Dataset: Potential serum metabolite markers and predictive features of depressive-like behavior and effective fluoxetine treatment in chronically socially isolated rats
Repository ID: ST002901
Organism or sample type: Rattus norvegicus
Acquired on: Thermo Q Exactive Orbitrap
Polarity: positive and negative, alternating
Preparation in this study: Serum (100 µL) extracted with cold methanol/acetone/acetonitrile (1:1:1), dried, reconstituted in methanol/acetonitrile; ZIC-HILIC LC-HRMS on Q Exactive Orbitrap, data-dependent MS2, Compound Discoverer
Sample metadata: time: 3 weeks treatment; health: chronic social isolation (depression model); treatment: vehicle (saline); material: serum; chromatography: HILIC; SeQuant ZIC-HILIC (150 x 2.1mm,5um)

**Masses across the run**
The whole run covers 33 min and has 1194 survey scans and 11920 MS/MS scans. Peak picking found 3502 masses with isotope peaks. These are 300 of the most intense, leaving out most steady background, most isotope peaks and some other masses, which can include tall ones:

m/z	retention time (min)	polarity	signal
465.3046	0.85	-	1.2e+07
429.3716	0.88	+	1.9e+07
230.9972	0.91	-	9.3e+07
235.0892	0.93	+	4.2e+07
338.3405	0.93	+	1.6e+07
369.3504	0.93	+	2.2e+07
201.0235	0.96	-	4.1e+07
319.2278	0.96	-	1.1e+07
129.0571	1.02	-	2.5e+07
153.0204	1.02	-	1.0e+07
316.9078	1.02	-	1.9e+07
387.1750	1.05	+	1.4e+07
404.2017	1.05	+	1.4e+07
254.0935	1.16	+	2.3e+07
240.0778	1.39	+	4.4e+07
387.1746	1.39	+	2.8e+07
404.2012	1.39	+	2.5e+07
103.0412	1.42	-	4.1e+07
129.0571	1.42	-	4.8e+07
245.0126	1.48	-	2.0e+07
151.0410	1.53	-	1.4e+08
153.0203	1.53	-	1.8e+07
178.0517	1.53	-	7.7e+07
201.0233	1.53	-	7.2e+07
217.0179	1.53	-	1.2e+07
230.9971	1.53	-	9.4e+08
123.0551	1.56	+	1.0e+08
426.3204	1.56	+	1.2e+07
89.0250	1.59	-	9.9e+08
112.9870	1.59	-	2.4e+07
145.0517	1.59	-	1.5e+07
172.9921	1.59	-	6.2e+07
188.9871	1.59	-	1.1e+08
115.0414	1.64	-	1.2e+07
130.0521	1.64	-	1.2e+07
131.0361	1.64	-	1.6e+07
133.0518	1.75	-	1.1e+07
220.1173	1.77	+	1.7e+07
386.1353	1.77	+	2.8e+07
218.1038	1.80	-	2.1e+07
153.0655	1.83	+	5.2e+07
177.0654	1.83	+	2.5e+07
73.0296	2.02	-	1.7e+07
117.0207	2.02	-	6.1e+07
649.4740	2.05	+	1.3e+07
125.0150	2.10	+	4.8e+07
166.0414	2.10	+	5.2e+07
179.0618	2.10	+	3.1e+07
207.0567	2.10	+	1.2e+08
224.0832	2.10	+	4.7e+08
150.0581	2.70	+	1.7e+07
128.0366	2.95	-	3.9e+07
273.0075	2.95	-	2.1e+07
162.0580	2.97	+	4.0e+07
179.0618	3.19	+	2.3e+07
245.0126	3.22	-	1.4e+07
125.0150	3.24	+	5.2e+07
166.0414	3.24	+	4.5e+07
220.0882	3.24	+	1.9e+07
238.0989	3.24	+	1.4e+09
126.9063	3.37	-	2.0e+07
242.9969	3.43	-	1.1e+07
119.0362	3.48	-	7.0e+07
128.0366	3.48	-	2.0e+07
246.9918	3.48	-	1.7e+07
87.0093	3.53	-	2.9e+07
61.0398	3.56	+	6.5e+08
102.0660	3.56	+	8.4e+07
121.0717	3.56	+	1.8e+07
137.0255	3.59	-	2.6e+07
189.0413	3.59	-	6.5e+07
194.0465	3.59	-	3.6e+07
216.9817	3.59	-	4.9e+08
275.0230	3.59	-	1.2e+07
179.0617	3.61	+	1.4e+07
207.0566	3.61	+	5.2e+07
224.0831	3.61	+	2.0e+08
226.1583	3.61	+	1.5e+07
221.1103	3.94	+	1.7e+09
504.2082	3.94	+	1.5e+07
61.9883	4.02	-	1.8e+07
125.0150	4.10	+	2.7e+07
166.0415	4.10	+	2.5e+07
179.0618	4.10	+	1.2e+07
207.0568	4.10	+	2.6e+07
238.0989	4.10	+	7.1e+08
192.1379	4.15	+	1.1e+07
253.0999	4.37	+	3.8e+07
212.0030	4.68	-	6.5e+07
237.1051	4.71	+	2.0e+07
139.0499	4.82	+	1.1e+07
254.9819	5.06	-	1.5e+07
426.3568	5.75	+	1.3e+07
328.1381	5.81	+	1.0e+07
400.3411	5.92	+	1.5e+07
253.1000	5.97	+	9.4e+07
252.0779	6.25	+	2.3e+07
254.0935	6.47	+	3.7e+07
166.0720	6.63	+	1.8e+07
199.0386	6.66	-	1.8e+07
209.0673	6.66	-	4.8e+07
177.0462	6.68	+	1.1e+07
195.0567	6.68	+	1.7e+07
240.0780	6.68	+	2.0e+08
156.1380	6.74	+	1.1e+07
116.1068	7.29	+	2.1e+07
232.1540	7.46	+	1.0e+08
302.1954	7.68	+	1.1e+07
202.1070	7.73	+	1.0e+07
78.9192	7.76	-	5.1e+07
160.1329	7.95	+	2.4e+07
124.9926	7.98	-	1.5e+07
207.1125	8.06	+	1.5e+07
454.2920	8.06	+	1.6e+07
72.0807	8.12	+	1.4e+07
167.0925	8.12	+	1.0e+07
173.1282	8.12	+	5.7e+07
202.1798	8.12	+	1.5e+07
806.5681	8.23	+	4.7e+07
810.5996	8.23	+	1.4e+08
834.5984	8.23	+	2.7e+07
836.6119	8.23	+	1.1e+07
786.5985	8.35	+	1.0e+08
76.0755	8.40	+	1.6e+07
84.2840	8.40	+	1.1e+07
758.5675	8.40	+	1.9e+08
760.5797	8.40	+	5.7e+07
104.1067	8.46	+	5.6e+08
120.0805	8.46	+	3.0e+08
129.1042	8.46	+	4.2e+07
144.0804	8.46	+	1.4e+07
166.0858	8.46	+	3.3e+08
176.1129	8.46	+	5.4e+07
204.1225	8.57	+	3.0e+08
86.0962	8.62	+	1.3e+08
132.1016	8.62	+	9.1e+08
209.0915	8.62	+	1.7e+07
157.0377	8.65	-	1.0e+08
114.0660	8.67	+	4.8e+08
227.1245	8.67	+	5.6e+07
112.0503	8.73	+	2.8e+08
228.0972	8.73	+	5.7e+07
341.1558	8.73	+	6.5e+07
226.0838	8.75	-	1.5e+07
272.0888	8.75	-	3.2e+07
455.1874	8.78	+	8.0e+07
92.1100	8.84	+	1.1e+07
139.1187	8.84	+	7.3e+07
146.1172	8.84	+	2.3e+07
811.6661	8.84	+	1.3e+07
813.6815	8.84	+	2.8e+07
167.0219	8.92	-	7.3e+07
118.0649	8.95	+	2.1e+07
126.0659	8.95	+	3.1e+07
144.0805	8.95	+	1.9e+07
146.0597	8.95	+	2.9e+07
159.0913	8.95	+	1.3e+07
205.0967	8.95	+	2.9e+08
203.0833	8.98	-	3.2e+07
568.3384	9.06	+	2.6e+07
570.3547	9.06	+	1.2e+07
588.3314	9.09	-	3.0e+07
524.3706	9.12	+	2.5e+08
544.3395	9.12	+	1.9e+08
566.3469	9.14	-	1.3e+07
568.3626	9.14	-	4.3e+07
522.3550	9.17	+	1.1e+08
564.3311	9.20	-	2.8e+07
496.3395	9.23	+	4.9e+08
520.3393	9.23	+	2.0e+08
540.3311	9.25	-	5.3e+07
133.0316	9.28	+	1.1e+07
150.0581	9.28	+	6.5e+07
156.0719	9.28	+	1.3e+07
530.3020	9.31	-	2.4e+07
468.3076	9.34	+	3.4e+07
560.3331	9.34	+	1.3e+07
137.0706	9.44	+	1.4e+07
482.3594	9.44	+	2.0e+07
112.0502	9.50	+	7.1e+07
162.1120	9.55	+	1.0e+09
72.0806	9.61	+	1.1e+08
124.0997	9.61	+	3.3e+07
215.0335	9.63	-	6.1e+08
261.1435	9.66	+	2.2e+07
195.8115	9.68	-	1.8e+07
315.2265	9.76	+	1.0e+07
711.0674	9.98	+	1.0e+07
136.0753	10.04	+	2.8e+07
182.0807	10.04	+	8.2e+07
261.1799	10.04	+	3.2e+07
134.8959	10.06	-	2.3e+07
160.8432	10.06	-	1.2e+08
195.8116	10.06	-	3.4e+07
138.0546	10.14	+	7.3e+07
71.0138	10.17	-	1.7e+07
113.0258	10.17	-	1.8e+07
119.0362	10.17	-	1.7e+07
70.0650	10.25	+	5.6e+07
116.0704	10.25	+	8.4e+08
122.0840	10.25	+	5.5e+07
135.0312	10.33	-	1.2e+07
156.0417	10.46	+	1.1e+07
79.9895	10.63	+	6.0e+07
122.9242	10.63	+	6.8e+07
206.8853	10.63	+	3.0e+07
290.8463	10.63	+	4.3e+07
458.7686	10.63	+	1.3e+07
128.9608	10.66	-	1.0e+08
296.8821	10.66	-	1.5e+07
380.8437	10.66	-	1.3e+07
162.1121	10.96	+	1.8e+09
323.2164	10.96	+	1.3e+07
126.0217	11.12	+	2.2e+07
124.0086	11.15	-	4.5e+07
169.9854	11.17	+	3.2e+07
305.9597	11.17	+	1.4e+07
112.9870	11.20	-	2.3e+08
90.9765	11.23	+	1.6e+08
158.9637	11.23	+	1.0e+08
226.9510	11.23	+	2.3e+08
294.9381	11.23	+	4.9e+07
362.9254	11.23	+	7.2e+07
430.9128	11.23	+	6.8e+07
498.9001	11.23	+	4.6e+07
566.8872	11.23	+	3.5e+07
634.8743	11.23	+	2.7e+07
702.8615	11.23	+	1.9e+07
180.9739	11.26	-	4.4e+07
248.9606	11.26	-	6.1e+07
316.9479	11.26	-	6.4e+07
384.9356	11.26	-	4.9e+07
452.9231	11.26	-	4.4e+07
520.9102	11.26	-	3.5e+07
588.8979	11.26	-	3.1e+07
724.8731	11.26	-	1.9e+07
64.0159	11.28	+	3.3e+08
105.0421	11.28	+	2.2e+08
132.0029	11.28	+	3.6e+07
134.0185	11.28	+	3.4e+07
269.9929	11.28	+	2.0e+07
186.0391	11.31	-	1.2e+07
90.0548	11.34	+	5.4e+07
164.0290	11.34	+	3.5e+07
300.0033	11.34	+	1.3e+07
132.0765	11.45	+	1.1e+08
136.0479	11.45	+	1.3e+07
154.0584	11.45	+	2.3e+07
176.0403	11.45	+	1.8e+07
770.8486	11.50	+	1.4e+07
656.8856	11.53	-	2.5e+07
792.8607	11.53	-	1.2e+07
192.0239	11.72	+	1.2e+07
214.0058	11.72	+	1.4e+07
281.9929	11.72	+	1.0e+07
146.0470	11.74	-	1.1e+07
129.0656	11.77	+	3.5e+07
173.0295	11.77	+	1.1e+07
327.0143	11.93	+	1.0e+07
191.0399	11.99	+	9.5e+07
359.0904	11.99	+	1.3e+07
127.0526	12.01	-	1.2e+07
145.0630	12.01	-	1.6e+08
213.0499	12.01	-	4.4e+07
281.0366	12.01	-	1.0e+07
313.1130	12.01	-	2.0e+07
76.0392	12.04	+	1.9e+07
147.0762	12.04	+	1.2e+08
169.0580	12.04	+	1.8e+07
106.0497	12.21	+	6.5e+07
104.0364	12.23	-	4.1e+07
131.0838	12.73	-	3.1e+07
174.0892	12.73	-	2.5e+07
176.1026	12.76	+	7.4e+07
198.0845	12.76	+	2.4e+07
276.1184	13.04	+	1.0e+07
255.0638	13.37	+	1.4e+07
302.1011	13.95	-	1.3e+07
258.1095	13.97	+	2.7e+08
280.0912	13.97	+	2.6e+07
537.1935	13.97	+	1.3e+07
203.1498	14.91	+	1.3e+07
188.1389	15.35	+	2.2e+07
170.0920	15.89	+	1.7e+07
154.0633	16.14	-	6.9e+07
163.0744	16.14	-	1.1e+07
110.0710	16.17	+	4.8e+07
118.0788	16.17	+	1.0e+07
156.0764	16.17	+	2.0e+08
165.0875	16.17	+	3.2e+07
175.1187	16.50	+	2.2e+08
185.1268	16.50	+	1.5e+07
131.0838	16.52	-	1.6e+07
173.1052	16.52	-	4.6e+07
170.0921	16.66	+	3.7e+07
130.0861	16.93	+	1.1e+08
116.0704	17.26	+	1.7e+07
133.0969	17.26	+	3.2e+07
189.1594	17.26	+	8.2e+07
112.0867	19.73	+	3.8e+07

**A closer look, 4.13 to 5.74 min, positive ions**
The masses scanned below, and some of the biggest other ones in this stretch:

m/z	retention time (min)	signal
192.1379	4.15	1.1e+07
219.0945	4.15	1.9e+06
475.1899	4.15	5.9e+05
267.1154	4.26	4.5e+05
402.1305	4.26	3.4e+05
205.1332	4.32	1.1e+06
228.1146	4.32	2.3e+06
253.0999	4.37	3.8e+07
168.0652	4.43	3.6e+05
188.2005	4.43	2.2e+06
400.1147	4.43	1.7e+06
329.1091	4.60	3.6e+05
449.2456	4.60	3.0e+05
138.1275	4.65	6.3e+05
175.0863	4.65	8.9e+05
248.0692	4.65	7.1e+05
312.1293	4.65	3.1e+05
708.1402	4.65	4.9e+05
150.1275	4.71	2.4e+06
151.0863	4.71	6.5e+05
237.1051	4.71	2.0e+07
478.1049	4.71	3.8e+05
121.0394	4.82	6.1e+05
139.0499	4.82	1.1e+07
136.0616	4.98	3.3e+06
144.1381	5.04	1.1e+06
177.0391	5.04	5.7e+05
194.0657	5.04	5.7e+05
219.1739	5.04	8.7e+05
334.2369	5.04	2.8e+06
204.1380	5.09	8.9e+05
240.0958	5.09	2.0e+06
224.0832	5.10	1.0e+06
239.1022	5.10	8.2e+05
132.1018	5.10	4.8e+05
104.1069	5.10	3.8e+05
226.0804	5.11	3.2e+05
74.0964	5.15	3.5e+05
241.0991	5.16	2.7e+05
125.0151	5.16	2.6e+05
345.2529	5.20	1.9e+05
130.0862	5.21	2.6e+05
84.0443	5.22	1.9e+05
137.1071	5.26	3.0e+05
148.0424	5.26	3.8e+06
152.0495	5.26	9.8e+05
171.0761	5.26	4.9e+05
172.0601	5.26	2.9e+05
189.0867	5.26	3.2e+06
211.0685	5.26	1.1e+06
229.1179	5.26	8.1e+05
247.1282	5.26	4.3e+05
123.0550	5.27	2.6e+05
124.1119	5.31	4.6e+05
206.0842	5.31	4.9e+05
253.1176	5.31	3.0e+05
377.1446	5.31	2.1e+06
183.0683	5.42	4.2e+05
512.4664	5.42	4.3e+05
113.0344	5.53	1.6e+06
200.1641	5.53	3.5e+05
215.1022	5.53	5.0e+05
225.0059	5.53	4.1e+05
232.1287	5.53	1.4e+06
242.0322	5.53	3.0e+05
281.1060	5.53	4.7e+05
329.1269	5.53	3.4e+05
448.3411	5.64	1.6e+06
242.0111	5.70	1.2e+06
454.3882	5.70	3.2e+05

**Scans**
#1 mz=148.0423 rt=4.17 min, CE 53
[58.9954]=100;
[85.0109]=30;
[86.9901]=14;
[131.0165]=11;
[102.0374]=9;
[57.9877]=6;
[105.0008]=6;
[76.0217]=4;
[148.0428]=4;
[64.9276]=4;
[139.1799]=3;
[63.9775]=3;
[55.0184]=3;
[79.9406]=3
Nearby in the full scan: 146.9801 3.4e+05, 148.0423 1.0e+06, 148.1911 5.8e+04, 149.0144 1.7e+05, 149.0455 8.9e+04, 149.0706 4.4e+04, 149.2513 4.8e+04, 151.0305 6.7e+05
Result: Composition C5H10NO2S+; not identified further. (p = 1.00)

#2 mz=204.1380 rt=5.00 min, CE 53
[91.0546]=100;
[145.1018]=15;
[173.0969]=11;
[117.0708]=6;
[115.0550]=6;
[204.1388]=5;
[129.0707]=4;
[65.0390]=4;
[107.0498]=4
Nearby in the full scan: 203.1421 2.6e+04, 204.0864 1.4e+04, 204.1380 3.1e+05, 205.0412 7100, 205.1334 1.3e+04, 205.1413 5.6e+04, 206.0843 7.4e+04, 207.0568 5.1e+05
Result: Composition C13H18NO+; not identified further. (p = 1.00)

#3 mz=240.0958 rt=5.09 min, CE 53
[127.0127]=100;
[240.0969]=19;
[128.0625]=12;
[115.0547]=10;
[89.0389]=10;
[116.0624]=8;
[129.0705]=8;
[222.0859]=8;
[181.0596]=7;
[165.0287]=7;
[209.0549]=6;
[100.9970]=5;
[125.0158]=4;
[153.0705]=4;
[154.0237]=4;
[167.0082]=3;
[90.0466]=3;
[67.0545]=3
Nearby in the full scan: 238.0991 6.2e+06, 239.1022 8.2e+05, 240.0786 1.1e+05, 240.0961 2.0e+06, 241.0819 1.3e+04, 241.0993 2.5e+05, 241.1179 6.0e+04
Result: Composition C13H17ClNO+; not identified further. The selected precursor is its M+2 isotope peak.

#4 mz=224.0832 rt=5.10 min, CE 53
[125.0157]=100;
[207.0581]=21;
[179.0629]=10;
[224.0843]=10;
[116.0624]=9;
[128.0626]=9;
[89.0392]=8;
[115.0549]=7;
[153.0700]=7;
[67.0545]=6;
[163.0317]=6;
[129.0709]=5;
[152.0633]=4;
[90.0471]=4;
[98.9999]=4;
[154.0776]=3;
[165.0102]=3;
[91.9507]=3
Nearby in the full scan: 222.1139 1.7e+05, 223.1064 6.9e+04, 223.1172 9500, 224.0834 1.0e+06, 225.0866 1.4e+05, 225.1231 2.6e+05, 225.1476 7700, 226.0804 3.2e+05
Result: Composition C12H15ClNO+; not identified further. (p = 1.00) Class: Benzene and substituted derivatives.

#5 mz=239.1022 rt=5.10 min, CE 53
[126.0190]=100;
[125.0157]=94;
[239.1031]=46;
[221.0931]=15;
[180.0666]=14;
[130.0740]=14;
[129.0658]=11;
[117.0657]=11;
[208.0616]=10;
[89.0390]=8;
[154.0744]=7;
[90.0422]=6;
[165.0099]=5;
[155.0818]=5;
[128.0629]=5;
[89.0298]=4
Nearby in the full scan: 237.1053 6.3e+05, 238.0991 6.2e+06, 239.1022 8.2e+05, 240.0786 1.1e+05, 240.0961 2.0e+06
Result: Mass differences fit H2O to 221.0931. Composition C13H17ClNO+; not identified further. The selected precursor is its M+1 isotope peak.

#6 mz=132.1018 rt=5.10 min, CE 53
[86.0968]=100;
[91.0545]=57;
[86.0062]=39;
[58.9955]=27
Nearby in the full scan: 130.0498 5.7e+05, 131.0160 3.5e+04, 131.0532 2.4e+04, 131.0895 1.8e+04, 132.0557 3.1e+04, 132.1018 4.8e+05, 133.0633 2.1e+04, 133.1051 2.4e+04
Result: Mass differences fit CH2O2 to 86.0968. Ion C6H14NO2+, likely [M+H]+ of C6H13NO2; structure open. Some main peaks are unassigned, so the spectrum may be mixed.

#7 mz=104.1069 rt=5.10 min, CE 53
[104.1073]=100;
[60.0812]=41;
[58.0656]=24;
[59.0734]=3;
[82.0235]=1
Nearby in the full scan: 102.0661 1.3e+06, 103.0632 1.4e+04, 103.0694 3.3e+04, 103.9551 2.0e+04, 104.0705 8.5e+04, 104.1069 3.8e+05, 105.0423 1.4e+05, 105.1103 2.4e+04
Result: Mass differences fit C2H6O to 58.0656. [M]+ of C5H14NO; a weak lead is Choline, C[N+](C)(C)CCO or something close to it. (p = 0.62). Class: Organonitrogen compounds.
Structure candidates for C5H14NO [M]+, most likely first:
  Choline, C[N+](C)(C)CCO, p=47%
  not listed, p=53%

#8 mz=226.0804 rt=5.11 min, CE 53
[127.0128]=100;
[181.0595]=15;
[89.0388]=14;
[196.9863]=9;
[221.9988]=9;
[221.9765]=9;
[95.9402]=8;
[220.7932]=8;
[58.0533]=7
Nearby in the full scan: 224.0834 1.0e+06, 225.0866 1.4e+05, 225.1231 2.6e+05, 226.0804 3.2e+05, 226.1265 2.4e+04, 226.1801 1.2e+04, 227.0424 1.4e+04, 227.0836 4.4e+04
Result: Mass differences fit CH3NO to 181.0595. Composition C12H15ClNO+; not identified further. The selected precursor is its M+2 isotope peak.

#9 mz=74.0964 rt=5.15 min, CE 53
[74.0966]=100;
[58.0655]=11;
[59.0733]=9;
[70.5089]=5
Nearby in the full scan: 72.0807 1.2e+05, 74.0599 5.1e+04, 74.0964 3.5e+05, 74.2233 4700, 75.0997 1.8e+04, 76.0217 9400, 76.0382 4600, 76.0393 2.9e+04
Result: Composition C4H12N+; not identified further. (p = 1.00) Class: Organonitrogen compounds.

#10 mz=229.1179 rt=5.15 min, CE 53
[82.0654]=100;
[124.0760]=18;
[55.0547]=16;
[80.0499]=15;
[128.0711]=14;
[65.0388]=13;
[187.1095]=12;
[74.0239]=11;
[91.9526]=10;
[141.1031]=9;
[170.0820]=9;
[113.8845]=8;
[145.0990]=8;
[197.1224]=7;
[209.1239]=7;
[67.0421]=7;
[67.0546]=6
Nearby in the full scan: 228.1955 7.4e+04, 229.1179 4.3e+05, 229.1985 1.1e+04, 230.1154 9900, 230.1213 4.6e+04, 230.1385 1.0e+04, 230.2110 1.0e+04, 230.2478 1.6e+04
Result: Composition C10H17N2O4+; not identified further. (p = 1.00) Class: Carboxylic acids and derivatives.

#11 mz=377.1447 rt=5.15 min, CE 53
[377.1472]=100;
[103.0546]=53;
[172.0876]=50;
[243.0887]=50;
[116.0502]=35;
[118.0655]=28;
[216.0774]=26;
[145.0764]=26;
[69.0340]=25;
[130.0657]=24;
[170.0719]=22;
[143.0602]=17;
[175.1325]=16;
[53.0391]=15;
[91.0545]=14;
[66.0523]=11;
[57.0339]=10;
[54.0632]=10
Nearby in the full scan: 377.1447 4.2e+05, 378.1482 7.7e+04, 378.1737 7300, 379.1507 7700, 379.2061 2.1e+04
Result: Formula C17H20N4O6, ion [M+H]+. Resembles Riboflavin (Cc1cc2nc3c(=O)[nH]c(=O)nc-3n(CC(O)C(O)C(O)CO)c2cc1C) but not peak for peak; possibly an isomer.

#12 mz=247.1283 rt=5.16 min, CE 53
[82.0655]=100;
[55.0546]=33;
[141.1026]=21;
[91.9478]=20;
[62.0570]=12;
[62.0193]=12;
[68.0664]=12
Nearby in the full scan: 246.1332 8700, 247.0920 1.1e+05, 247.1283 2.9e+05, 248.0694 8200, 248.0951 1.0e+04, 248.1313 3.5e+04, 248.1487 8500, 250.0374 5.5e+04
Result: Ion C10H19N2O5+, likely [M+H]+ of C10H18N2O5; structure open. (p = 0.92) Class: Carboxylic acids and derivatives.

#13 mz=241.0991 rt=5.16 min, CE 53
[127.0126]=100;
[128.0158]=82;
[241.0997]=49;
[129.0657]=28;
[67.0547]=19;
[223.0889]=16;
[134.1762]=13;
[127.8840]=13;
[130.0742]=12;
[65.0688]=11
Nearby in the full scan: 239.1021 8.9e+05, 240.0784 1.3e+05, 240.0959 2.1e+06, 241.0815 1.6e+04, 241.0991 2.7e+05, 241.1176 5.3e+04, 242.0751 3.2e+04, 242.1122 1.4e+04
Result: Mass differences fit H2O to 223.0889, C6H8O6 to 65.0688. No formula scored well. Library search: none.

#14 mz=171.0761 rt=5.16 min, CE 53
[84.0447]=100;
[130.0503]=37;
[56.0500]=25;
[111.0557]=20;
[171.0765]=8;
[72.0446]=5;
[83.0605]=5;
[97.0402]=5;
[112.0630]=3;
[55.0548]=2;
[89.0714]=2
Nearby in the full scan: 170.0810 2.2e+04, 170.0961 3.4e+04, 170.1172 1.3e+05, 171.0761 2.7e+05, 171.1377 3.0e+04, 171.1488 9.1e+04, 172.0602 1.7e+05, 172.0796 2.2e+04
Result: Composition C7H11N2O3+; not identified further. (p = 1.00)

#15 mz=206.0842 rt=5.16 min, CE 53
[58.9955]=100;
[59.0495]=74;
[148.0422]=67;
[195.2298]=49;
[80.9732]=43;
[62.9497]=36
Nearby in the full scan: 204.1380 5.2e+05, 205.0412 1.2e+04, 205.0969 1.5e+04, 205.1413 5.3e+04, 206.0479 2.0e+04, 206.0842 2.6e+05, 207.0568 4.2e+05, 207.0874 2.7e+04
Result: Ion formula probably C8H16NO3S+. A better scan would help confirm this. (p = 0.85)

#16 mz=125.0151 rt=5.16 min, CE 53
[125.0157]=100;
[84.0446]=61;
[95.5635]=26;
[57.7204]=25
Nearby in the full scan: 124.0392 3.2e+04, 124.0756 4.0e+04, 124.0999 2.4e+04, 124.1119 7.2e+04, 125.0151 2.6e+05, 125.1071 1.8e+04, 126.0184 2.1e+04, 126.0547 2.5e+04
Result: Ion formula probably C7H6Cl+. A better scan would help confirm this. Some main peaks are unassigned, so the spectrum may be mixed.

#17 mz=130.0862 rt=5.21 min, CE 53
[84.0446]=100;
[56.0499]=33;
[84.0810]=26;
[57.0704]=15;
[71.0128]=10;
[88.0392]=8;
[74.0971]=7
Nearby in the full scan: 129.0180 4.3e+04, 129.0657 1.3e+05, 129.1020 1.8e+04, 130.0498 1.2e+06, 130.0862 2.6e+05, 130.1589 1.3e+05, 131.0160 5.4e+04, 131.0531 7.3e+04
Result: Mass differences fit C2H6O to 84.0446. Tentatively Pipecolic acid, O=C(O)C1CCCCN1 (C6H11NO2, [M+H]+). (p = 0.63) Class: Carboxylic acids and derivatives. The spectrum may be mixed.
Structure candidates for C6H11NO2 [M+H]+, most likely first:
  Pipecolic acid, O=C(O)C1CCCCN1, p=63%
  not listed, p=37%

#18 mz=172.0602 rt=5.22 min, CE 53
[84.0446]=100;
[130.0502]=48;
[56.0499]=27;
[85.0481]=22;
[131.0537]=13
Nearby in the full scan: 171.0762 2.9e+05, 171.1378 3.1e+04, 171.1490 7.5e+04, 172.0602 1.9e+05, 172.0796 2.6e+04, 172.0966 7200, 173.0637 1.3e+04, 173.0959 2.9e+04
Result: Mass differences fit C2H2O to 130.0502. Ion C7H10NO4+, likely [M+H]+ of C7H9NO4; structure open. (p = 0.79). Class: Carboxylic acids and derivatives.
Structure candidates for C7H9NO4 [M+H]+, most likely first:
  1-acetyl-5-oxopyrrolidine-2-carboxylic acid, CC(=O)N1C(=O)CCC1C(=O)O, p=14%
  acetyl 5-oxopyrrolidine-2-carboxylate, CC(=O)OC(=O)C1CCC(=O)N1, p=4%
  not listed, p=82%

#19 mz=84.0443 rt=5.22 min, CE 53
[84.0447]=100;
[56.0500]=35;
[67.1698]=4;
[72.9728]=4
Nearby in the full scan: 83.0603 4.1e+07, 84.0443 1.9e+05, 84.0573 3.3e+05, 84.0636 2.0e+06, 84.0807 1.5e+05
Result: Mass differences fit CO to 56.0500. Composition C4H6NO+; not identified further. A better scan would help confirm this. (p = 0.95) The spectrum may be mixed.

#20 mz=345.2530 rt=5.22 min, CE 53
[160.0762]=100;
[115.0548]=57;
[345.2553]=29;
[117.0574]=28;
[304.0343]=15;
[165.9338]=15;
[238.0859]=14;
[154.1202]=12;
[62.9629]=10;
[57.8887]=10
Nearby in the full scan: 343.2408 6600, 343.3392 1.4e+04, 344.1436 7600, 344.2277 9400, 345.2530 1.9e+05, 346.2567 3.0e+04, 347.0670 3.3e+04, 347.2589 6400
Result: Ion C21H33N2O2+, likely [M+H]+ of C21H32N2O2; structure open. (p = 0.72).
Structure candidates for C21H32N2O2 [M+H]+, most likely first:
  N-[2-(5-hydroxy-1H-indol-3-yl)ethyl]undecanamide, CCCCCCCCCCC(=O)NCCc1c[nH]c2ccc(O)cc12, p=43%
  not listed, p=57%

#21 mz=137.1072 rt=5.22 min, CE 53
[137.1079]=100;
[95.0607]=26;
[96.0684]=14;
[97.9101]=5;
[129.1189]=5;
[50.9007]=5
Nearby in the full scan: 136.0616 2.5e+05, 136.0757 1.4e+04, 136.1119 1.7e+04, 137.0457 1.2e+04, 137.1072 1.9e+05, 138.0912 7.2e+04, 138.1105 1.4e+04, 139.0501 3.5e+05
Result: Mass differences fit C3H6 to 95.0607. Ion C8H13N2+, likely [M+H]+ of C8H12N2; structure open. (p = 0.72)

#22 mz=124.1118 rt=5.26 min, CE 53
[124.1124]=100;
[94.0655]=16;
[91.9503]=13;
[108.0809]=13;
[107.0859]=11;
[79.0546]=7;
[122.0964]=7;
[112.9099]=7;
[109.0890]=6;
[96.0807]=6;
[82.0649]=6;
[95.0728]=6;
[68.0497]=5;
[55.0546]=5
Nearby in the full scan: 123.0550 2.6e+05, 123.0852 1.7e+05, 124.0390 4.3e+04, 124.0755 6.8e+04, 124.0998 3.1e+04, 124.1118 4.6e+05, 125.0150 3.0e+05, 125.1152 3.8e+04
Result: Mass differences fit NH3 to 107.0859, C2H4 to 96.0807, C3H6 to 82.0649, C2H7N to 79.0546. Ion C8H14N+, likely [M+H]+ of C8H13N; structure open. (p = 0.70)

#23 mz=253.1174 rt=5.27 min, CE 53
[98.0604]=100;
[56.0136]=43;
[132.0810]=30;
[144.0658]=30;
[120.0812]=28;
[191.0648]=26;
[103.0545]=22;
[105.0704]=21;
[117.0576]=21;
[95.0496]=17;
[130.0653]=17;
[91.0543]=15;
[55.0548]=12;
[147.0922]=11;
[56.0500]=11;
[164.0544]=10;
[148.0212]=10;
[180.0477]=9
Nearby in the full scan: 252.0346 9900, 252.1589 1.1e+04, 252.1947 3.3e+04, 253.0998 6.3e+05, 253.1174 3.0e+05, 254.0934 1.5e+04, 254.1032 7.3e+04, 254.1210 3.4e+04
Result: Ion formula probably C12H17N2O4+. (p = 0.87) The spectrum may be mixed.

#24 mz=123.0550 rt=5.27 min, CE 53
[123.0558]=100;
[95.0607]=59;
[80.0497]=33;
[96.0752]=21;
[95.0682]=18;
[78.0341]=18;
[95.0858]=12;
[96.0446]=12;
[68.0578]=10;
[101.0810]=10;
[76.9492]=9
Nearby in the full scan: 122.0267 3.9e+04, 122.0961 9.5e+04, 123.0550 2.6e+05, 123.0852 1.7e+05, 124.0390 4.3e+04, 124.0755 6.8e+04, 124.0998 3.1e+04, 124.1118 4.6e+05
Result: Mass differences fit HCN to 96.0446, CO to 95.0607, HNCO to 80.0497, CH3NO to 78.0341. Composition C6H7N2O+; not identified further. A better scan would help confirm this. (p = 0.96)

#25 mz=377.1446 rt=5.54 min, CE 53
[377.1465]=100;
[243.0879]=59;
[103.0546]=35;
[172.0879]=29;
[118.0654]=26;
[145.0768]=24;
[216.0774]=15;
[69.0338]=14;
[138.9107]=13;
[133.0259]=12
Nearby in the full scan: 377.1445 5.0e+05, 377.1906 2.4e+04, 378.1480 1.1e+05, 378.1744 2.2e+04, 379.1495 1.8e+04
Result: Formula C17H20N4O6, ion [M+H]+. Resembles Riboflavin (Cc1cc2nc3c(=O)[nH]c(=O)nc-3n(CC(O)C(O)C(O)CO)c2cc1C) but not peak for peak; possibly an isomer. Class: Pteridines and derivatives.

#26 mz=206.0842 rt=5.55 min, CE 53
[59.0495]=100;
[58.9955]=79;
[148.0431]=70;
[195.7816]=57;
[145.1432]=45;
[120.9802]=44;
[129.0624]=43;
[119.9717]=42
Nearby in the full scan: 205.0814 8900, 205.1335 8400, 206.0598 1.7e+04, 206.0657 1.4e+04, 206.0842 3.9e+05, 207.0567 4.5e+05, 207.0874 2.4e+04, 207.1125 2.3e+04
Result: Ion formula probably C8H16NO3S+. (p = 0.71)

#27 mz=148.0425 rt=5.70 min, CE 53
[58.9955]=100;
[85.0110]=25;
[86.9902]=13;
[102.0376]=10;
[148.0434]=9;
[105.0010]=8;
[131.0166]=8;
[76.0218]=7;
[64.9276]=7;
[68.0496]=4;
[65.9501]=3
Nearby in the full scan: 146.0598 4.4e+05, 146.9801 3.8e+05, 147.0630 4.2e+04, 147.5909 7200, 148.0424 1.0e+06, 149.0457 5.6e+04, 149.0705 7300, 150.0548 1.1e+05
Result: Composition C5H10NO2S+; not identified further. (p = 1.00) Class: Carboxylic acids and derivatives.

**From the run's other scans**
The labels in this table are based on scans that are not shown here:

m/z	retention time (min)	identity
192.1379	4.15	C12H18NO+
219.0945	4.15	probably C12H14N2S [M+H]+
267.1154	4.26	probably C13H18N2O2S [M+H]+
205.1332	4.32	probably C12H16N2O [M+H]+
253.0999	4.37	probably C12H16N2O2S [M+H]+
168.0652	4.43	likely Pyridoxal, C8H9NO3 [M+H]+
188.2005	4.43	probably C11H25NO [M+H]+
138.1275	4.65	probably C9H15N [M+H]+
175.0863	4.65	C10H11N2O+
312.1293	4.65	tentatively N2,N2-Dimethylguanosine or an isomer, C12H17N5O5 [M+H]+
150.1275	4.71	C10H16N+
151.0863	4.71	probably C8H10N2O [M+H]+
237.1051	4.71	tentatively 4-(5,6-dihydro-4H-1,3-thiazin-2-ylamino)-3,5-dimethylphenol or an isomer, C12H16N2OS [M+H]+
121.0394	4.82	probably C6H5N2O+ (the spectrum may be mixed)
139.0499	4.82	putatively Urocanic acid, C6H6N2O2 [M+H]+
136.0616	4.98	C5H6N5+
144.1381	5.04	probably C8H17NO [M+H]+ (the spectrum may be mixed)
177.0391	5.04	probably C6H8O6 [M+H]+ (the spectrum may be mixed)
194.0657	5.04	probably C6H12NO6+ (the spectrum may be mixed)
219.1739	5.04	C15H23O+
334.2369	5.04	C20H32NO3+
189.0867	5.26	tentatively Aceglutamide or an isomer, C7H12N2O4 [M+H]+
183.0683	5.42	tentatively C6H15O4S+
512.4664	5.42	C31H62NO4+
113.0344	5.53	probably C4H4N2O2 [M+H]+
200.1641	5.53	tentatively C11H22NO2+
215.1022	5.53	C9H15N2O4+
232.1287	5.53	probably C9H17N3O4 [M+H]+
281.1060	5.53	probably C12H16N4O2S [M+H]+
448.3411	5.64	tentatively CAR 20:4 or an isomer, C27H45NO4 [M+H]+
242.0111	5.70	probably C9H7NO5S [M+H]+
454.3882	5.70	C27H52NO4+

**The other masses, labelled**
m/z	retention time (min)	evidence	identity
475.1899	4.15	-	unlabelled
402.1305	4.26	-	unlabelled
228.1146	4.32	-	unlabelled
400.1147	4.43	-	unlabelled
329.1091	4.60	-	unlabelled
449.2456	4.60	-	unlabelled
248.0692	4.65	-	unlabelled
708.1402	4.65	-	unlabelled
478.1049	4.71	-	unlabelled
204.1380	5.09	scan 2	C13H18NO+
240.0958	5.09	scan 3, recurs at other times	perhaps an isotope peak of C13H17ClNO+ (perhaps background, or a peak's tail)
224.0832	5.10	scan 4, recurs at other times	C12H15ClNO+ (perhaps background, or a peak's tail)
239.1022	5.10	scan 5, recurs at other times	perhaps an isotope peak of C13H17ClNO+ (perhaps background, or a peak's tail)
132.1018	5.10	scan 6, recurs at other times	probably C6H13NO2 [M+H]+ (the spectrum may be mixed) (perhaps background, or a peak's tail)
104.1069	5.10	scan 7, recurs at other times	tentatively Choline or an isomer, C5H14NO [M]+ (perhaps background, or a peak's tail)
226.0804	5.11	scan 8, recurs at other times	perhaps an isotope peak of C12H15ClNO+ (perhaps background, or a peak's tail)
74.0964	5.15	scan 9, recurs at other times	C4H12N+ (perhaps background, or a peak's tail)
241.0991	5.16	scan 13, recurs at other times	unlabelled (perhaps background, or a peak's tail)
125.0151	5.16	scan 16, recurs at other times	tentatively C7H6Cl+ (the spectrum may be mixed) (perhaps background, or a peak's tail)
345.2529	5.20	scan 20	probably C21H32N2O2 [M+H]+
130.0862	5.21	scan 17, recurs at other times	tentatively Pipecolic acid, C6H11NO2 [M+H]+ (the spectrum may be mixed) (perhaps background, or a peak's tail)
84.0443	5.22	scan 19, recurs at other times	probably C4H6NO+ (the spectrum may be mixed) (perhaps background, or a peak's tail)
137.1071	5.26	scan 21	probably C8H12N2 [M+H]+
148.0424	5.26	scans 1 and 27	C5H10NO2S+
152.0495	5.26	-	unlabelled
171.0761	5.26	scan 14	C7H11N2O3+
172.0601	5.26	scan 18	probably C7H9NO4 [M+H]+
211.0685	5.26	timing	probably [M+Na]+ of the molecule that gives 189.0867 (tentatively Aceglutamide or an isomer)
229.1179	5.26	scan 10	C10H17N2O4+
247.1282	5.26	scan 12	probably C10H18N2O5 [M+H]+
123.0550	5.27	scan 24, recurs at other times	probably C6H7N2O+ (perhaps background, or a peak's tail)
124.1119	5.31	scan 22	probably C8H13N [M+H]+
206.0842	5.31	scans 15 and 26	tentatively C8H16NO3S+
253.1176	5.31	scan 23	tentatively C12H17N2O4+ (the spectrum may be mixed)
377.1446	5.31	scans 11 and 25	tentatively Riboflavin or an isomer, C17H20N4O6 [M+H]+
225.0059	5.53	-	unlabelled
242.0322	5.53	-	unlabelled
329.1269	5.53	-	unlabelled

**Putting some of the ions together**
- At 5.26 min, 2 masses probably come from one molecule, tentatively Aceglutamide or an isomer (C7H12N2O4): 189.0867 [M+H]+ and 211.0685 [M+Na]+.